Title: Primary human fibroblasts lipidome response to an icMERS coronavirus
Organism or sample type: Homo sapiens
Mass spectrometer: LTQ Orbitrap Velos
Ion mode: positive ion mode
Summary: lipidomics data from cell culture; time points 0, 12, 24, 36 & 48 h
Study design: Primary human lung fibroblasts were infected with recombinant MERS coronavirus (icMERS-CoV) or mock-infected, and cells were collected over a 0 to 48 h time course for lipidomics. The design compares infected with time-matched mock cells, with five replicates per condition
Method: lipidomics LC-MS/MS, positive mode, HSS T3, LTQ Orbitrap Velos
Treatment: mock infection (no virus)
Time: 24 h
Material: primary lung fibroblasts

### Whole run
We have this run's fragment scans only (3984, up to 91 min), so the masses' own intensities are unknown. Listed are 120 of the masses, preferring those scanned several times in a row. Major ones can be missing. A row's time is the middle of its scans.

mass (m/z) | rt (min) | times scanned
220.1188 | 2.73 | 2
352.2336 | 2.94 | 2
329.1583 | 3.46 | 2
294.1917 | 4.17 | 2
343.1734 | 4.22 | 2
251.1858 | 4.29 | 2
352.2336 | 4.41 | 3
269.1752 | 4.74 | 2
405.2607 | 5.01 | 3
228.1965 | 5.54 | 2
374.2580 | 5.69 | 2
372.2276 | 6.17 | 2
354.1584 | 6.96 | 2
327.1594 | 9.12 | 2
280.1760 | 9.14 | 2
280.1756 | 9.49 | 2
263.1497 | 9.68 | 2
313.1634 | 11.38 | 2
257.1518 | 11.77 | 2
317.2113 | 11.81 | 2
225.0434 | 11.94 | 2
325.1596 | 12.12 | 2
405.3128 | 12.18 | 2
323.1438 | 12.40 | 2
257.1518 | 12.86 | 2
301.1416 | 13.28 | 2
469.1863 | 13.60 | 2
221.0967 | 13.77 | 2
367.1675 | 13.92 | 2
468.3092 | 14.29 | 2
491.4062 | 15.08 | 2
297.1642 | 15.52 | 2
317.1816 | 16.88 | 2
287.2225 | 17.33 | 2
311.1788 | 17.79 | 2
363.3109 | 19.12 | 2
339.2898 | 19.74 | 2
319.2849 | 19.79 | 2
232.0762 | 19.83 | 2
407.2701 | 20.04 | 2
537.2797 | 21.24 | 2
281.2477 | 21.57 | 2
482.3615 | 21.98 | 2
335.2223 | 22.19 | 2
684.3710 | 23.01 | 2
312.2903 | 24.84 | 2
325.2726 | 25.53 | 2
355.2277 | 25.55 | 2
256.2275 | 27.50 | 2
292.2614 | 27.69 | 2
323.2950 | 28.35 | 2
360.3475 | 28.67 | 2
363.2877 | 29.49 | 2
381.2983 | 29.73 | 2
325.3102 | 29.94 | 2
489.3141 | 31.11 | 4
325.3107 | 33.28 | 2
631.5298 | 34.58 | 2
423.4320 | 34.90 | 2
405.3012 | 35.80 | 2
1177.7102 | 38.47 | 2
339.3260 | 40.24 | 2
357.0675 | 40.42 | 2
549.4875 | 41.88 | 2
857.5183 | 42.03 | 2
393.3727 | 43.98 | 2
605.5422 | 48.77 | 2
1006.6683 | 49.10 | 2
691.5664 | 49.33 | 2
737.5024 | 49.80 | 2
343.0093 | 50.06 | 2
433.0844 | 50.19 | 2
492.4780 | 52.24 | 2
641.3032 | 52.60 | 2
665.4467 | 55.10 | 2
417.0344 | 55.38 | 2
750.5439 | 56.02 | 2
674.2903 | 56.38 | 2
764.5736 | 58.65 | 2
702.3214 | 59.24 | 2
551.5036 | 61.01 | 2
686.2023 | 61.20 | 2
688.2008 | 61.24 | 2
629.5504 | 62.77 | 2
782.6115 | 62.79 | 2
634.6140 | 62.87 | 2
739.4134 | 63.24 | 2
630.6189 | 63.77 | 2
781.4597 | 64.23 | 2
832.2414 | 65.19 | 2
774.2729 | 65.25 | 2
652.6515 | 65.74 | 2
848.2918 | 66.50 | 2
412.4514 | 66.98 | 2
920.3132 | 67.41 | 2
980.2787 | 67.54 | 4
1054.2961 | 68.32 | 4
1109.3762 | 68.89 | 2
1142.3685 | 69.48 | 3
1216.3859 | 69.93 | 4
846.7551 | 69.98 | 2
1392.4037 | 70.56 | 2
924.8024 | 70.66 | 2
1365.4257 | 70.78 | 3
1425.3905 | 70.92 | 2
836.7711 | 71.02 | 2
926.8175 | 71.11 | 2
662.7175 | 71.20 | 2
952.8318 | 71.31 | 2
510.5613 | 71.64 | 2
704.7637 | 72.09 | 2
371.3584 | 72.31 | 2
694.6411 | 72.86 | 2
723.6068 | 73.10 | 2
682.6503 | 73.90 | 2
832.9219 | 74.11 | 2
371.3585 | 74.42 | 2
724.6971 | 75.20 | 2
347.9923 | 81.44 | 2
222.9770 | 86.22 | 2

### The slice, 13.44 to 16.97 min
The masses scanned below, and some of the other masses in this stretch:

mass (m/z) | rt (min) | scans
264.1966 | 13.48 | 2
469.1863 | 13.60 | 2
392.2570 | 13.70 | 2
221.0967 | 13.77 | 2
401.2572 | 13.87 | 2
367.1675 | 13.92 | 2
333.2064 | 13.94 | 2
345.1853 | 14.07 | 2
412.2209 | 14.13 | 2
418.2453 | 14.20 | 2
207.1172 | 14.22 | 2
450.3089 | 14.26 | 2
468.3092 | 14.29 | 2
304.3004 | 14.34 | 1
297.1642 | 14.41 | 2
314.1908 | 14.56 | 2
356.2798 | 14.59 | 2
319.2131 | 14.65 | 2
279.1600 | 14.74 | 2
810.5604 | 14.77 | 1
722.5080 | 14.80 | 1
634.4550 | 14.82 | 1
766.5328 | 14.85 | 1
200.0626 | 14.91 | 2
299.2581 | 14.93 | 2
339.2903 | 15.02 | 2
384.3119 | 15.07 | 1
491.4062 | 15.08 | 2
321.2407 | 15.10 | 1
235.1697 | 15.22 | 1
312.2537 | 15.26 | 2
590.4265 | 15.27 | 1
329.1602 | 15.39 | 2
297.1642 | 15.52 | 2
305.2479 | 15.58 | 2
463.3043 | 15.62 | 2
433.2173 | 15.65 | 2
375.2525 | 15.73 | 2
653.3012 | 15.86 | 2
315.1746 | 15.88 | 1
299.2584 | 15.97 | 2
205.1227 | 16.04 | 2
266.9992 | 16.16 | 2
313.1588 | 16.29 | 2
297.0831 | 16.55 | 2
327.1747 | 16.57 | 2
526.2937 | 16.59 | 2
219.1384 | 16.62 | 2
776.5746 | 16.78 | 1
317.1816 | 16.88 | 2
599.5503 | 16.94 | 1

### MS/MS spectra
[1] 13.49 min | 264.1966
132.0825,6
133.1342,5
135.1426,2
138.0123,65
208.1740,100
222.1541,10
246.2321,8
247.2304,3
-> The ion is C16H26NO2+. A better scan would help confirm this. Some main peaks are unassigned, so the spectrum may be mixed.

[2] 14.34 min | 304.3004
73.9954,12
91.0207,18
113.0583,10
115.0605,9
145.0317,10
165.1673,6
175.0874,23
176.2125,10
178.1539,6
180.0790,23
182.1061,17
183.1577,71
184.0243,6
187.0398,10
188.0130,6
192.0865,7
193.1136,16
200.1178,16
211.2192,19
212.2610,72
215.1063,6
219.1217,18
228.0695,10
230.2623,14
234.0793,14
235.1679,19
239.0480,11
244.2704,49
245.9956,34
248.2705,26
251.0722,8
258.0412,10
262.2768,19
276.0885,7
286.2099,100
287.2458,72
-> Tentative composition C21H38N+. Some main peaks are unassigned, so the spectrum may be mixed.

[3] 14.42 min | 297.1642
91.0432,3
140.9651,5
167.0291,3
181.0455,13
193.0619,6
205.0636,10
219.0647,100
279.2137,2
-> The ion is C23H21+. A better scan would help confirm this. Some main peaks are unassigned, so the spectrum may be mixed.

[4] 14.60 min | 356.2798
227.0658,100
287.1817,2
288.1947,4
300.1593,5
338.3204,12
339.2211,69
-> The ion is C20H38NO4+. A better scan would help confirm this. Some main peaks are unassigned, so the spectrum may be mixed.

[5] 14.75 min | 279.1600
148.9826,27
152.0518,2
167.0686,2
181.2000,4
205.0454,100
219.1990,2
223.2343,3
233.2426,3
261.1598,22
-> Tentative composition C16H23O4+. A better scan would help confirm this. Some main peaks are unassigned, so the spectrum may be mixed.

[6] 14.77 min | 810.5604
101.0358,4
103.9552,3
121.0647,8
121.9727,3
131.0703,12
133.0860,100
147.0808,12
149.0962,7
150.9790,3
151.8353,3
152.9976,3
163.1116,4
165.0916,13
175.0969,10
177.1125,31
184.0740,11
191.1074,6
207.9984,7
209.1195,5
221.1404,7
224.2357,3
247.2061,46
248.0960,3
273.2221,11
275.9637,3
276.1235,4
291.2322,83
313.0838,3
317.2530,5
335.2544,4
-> Tentatively CCCCCCCCCc1ccc(OCCOCCOCCOCCOCCOCCOCCOCCOCCOCCOCCOCCOCCO)cc1 or a related isomer (C41H76O14, [M+NH4]+). Estimated probability 0.52. Class: Phenol ethers.
Peak formulas, by exact mass: m/z 291.2322 C19H31O2+; m/z 273.2221 C19H29O+; m/z 247.2061 C17H27O+; m/z 191.1074 C12H15O2+; m/z 177.1125 C8H17O4+; m/z 175.0969 C8H15O4+; m/z 165.0916 C10H13O2+; m/z 149.0962 C10H13O+; m/z 147.0808 C10H11O+; m/z 133.0860 C6H13O3+; m/z 131.0703 C6H11O3+; m/z 121.0647 C8H9O+
Chance of each structure for C41H76O14 [M+NH4]+: CCCCCCCCCc1ccc(OCCOCCOCCOCCOCCOCCOCCOCCOCCOCCOCCOCCOCCO)cc1 (38%); CCC(C)CCC(CC)c1ccc(OCCOCCOCCOCCOCCOCCOCCOCCOCCOCCOCCOCCOCCO)cc1 (6%); CCCCCCC(C)(C)c1ccc(OCCOCCOCCOCCOCCOCCOCCOCCOCCOCCOCCOCCOCCO)cc1 (5%); CCCCCC(C)(CC)c1ccc(OCCOCCOCCOCCOCCOCCOCCOCCOCCOCCOCCOCCOCCO)cc1 (4%); none of these (47%)

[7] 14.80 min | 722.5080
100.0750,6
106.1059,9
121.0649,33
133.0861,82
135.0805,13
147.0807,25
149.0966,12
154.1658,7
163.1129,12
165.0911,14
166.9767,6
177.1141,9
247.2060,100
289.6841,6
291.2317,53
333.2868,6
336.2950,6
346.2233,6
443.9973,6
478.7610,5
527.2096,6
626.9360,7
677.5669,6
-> Tentatively CCCCCCCCCc1ccc(OCCOCCOCCOCCOCCOCCOCCOCCOCCOCCOCCO)cc1 or a related isomer (C37H68O12, [M+NH4]+). Estimated probability 0.52. Class: Phenol ethers.
Peak formulas, by exact mass: m/z 346.2233 C17H32NO6+; m/z 291.2317 C19H31O2+; m/z 247.2060 C17H27O+; m/z 165.0911 C10H13O2+; m/z 163.1129 C11H15O+; m/z 149.0966 C10H13O+; m/z 147.0807 C10H11O+; m/z 135.0805 C9H11O+; m/z 133.0861 C6H13O3+; m/z 121.0649 C8H9O+
Chance of each structure for C37H68O12 [M+NH4]+: CCCCCCCCCc1ccc(OCCOCCOCCOCCOCCOCCOCCOCCOCCOCCOCCO)cc1 (39%); CCCCCCC(C)(C)c1ccc(OCCOCCOCCOCCOCCOCCOCCOCCOCCOCCOCCO)cc1 (5%); CCC(C)CCC(CC)c1ccc(OCCOCCOCCOCCOCCOCCOCCOCCOCCOCCOCCO)cc1 (5%); CCCCCC(C)(CC)c1ccc(OCCOCCOCCOCCOCCOCCOCCOCCOCCOCCOCCO)cc1 (4%); none of these (47%)

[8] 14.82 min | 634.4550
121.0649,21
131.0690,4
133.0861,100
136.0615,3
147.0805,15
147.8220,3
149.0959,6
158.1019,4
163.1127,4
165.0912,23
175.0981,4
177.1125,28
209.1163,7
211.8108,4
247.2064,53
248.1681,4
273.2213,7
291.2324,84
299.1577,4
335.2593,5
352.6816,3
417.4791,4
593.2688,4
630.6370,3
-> [M+NH4]+ of C33H60O10; best candidate, uncertain: Nonoxynol-9, CCCCCCCCCc1ccc(OCCOCCOCCOCCOCCOCCOCCOCCOCCO)cc1. Estimated probability 0.66.
Peak formulas, by exact mass: m/z 335.2593 C21H35O3+; m/z 291.2324 C19H31O2+; m/z 273.2213 C19H29O+; m/z 247.2064 C17H27O+; m/z 177.1125 C8H17O4+; m/z 165.0912 C10H13O2+; m/z 149.0959 C10H13O+; m/z 147.0805 C10H11O+; m/z 133.0861 C6H13O3+; m/z 121.0649 C8H9O+
Chance of each structure for C33H60O10 [M+NH4]+: Nonoxynol-9, CCCCCCCCCc1ccc(OCCOCCOCCOCCOCCOCCOCCOCCOCCO)cc1 (66%); CCC(C)CC(C)(CC)c1ccc(OCCOCCOCCOCCOCCOCCOCCOCCOCCO)cc1 (6%); CCC(C)CCC(CC)c1ccc(OCCOCCOCCOCCOCCOCCOCCOCCOCCO)cc1 (5%); CCCCCCC(C)(C)c1ccc(OCCOCCOCCOCCOCCOCCOCCOCCOCCO)cc1 (4%); none of these (19%)

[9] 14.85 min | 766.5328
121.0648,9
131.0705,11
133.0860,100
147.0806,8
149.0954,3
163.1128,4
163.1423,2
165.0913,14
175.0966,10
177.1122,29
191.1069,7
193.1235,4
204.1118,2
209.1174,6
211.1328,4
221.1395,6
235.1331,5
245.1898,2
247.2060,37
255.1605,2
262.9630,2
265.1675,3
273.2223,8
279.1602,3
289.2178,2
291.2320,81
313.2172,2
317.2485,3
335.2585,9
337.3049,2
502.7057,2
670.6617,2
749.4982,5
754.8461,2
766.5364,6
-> Tentatively CCCCCCCCCc1ccc(OCCOCCOCCOCCOCCOCCOCCOCCOCCOCCOCCOCCO)cc1 or a related isomer (C39H72O13, [M+NH4]+). Estimated probability 0.52. Class: Phenol ethers.
Peak formulas, by exact mass: m/z 766.5364 precursor; m/z 335.2585 C21H35O3+; m/z 291.2320 C19H31O2+; m/z 273.2223 C19H29O+; m/z 247.2060 C17H27O+; m/z 235.1331 C14H19O3+; m/z 221.1395 C10H21O5+; m/z 211.1328 C12H19O3+; m/z 209.1174 C12H17O3+; m/z 193.1235 C12H17O2+; m/z 191.1069 C12H15O2+; m/z 177.1122 C8H17O4+; m/z 175.0966 C8H15O4+; m/z 165.0913 C10H13O2+; m/z 147.0806 C10H11O+; m/z 133.0860 C6H13O3+; m/z 131.0705 C6H11O3+; m/z 121.0648 C8H9O+
Chance of each structure for C39H72O13 [M+NH4]+: CCCCCCCCCc1ccc(OCCOCCOCCOCCOCCOCCOCCOCCOCCOCCOCCOCCO)cc1 (36%); CCC(C)CCC(CC)c1ccc(OCCOCCOCCOCCOCCOCCOCCOCCOCCOCCOCCOCCO)cc1 (4%); CCCCCCC(C)(C)c1ccc(OCCOCCOCCOCCOCCOCCOCCOCCOCCOCCOCCOCCO)cc1 (3%); none of these (57%)

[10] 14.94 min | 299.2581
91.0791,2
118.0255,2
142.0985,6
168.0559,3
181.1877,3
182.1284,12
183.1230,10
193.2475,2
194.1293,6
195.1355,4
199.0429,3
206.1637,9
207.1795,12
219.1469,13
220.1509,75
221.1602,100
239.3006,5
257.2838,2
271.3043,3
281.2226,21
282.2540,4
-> Tentative composition C18H35O3+. A better scan would help confirm this. Some main peaks are unassigned, so the spectrum may be mixed.

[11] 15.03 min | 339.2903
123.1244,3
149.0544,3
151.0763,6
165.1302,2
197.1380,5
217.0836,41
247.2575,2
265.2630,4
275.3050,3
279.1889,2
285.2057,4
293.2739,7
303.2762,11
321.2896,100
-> The ion is C21H39O3+. A better scan would help confirm this. Some main peaks are unassigned, so the spectrum may be mixed.

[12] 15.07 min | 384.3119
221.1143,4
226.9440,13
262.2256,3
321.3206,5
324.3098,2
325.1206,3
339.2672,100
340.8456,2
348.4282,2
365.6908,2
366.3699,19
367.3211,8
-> Tentative composition C22H42NO4+. A better scan would help confirm this. Some main peaks are unassigned, so the spectrum may be mixed.

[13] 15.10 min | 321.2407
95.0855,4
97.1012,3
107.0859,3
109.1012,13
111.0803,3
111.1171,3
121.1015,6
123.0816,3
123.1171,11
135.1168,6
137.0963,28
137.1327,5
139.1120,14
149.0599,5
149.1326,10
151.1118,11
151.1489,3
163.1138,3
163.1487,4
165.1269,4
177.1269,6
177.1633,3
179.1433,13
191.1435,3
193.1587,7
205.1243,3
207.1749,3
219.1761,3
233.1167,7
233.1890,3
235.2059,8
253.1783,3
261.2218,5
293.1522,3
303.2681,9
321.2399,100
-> Tentative composition C18H34NaO3+. This ion alone may not settle the call. Estimated probability 0.65.
Peak formulas, by exact mass: m/z 321.2399 precursor; m/z 261.2218 C18H29O+; m/z 253.1783 C13H26NaO3+ (C5H8 lost); m/z 235.2059 C16H27O+; m/z 207.1749 C14H23O+; m/z 193.1587 C13H21O+; m/z 179.1433 C12H19O+; m/z 177.1633 C13H21+; m/z 165.1269 C11H17O+; m/z 163.1487 C12H19+; m/z 151.1489 C11H19+; m/z 151.1118 C10H15O+; m/z 149.1326 C11H17+; m/z 139.1120 C9H15O+; m/z 137.1327 C10H17+; m/z 137.0963 C9H13O+; m/z 135.1168 C10H15+; m/z 123.1171 C9H15+; m/z 121.1015 C9H13+; m/z 111.1171 C8H15+; m/z 111.0803 C7H11O+; m/z 109.1012 C8H13+; m/z 107.0859 C8H11+; m/z 97.1012 C7H13+; m/z 95.0855 C7H11+

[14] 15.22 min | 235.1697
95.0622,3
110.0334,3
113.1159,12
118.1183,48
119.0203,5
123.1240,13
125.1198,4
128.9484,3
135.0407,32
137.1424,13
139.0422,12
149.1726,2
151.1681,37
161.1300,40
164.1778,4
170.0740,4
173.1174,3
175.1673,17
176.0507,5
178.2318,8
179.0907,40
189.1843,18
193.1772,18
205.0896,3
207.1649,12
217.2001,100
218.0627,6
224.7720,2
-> The ion is C15H23O2+. A better scan would help confirm this. Some main peaks are unassigned, so the spectrum may be mixed.

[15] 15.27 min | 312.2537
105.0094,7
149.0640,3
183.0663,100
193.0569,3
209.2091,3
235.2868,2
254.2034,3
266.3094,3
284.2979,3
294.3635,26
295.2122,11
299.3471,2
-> Tentative composition C18H34NO3+. A better scan would help confirm this. Some main peaks are unassigned, so the spectrum may be mixed.

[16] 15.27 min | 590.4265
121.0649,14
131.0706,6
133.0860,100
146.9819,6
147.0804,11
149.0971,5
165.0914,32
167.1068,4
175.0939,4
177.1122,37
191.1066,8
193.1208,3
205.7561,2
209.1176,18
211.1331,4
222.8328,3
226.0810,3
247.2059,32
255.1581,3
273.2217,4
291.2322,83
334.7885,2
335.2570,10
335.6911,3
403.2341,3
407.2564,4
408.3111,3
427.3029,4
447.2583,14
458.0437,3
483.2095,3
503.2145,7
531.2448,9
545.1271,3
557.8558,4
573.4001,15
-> Tentatively CCCCCCCCCc1ccc(OCCOCCOCCOCCOCCOCCOCCOCCO)cc1 or a related isomer (C31H56O9, [M+NH4]+). Estimated probability 0.52. Class: Phenol ethers.
Peak formulas, by exact mass: m/z 573.4001 C31H57O9+ (NH3 lost); m/z 447.2583 C22H39O9+; m/z 291.2322 C19H31O2+; m/z 273.2217 C19H29O+; m/z 247.2059 C17H27O+; m/z 211.1331 C12H19O3+; m/z 209.1176 C12H17O3+; m/z 191.1066 C12H15O2+; m/z 167.1068 C10H15O2+; m/z 165.0914 C10H13O2+; m/z 149.0971 C10H13O+; m/z 147.0804 C10H11O+; m/z 131.0706 C6H11O3+; m/z 121.0649 C8H9O+
Chance of each structure for C31H56O9 [M+NH4]+: CCCCCCCCCc1ccc(OCCOCCOCCOCCOCCOCCOCCOCCO)cc1 (35%); CCCCCCC(C)(C)c1ccc(OCCOCCOCCOCCOCCOCCOCCOCCO)cc1 (8%); CCCCC(CCCC)c1ccc(OCCOCCOCCOCCOCCOCCOCCOCCO)cc1 (4%); CCC(C)CCC(CC)c1ccc(OCCOCCOCCOCCOCCOCCOCCOCCO)cc1 (4%); none of these (49%)

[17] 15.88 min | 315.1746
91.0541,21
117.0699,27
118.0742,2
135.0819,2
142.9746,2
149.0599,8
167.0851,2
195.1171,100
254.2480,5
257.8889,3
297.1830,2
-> Tentative composition C23H23O+. Estimated probability 0.50.
Peak formulas, by exact mass: m/z 195.1171 C15H15+; m/z 117.0699 C9H9+; m/z 91.0541 C7H7+
Chance of each structure for C23H22O [M+H]+: 1,3,4-triphenylpentan-1-one, CC(c1ccccc1)C(CC(=O)c1ccccc1)c1ccccc1 (9%); 1,3,5-triphenylpentan-1-one, O=C(CC(CCc1ccccc1)c1ccccc1)c1ccccc1 (4%); CCC(CC(=O)c1ccccc1)(c1ccccc1)c1ccccc1 (in silico) (3%); none of these (84%)

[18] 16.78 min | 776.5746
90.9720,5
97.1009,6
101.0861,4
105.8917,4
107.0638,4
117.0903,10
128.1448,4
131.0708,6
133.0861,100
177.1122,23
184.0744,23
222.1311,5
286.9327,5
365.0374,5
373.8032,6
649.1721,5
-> Fragments with one fitting formula: 133.0861 C6H13O3+, 131.0708 C6H11O3+, 97.1009 C7H13+. Commonly read as 133.0861 (polyethylene glycol unit), though other structures fit. No formula scored well. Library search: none.

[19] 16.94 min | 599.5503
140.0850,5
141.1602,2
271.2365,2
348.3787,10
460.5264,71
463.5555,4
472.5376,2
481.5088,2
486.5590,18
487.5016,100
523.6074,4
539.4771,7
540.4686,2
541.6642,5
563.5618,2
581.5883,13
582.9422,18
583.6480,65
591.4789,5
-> Likely inorganic or metal-containing ion. Estimated probability 0.65.

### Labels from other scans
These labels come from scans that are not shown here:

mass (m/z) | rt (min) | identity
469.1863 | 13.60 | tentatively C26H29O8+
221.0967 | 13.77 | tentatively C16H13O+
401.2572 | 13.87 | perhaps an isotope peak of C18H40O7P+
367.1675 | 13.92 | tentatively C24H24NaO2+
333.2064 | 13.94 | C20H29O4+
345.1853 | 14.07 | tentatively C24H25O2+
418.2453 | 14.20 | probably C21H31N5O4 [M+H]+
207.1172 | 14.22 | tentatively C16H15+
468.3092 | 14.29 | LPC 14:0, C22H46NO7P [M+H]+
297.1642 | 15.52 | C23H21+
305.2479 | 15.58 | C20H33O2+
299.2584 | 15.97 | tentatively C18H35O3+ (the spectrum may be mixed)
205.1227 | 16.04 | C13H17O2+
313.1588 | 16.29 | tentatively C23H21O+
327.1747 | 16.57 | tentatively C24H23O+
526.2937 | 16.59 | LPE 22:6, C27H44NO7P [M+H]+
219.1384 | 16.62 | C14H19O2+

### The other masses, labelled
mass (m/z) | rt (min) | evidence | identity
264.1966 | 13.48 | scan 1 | probably C16H26NO2+ (the spectrum may be mixed)
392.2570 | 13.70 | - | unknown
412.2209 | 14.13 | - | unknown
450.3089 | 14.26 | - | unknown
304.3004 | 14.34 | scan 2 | tentatively C21H38N+ (the spectrum may be mixed)
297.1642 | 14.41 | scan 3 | probably C23H21+ (the spectrum may be mixed)
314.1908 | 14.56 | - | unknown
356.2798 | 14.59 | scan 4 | probably C20H38NO4+ (the spectrum may be mixed)
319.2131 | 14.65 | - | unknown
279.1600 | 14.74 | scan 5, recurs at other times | tentatively C16H23O4+ (the spectrum may be mixed) (perhaps background, or a peak's tail)
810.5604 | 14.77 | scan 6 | tentatively CCCCCCCCCc1ccc(OCCOCCOCCOCCOCCOCCOCCOCCOCCOCCOCCOCCOCCO)cc1 or an isomer, C41H76O14 [M+NH4]+, usually a lab contaminant
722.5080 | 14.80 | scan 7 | tentatively CCCCCCCCCc1ccc(OCCOCCOCCOCCOCCOCCOCCOCCOCCOCCOCCO)cc1 or an isomer, C37H68O12 [M+NH4]+, usually a lab contaminant
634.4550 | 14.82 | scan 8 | tentatively Nonoxynol-9, C33H60O10 [M+NH4]+, usually a lab contaminant
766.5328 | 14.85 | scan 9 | tentatively CCCCCCCCCc1ccc(OCCOCCOCCOCCOCCOCCOCCOCCOCCOCCOCCOCCO)cc1 or an isomer, C39H72O13 [M+NH4]+, usually a lab contaminant
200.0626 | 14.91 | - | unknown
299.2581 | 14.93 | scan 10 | tentatively C18H35O3+ (the spectrum may be mixed)
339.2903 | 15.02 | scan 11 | probably C21H39O3+ (the spectrum may be mixed)
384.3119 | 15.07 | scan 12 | tentatively C22H42NO4+ (the spectrum may be mixed)
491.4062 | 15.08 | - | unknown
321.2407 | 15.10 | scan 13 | tentatively C18H34NaO3+
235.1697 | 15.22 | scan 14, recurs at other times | probably C15H23O2+ (the spectrum may be mixed) (perhaps background, or a peak's tail)
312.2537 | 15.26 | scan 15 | tentatively C18H34NO3+ (the spectrum may be mixed)
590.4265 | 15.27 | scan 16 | tentatively CCCCCCCCCc1ccc(OCCOCCOCCOCCOCCOCCOCCOCCO)cc1 or an isomer, C31H56O9 [M+NH4]+, usually a lab contaminant
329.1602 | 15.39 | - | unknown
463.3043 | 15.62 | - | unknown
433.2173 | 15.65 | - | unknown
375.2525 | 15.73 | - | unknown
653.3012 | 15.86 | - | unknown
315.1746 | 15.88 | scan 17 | tentatively C23H23O+
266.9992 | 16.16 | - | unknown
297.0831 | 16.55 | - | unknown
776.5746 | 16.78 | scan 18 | unknown
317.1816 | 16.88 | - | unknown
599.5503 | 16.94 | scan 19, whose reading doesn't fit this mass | unknown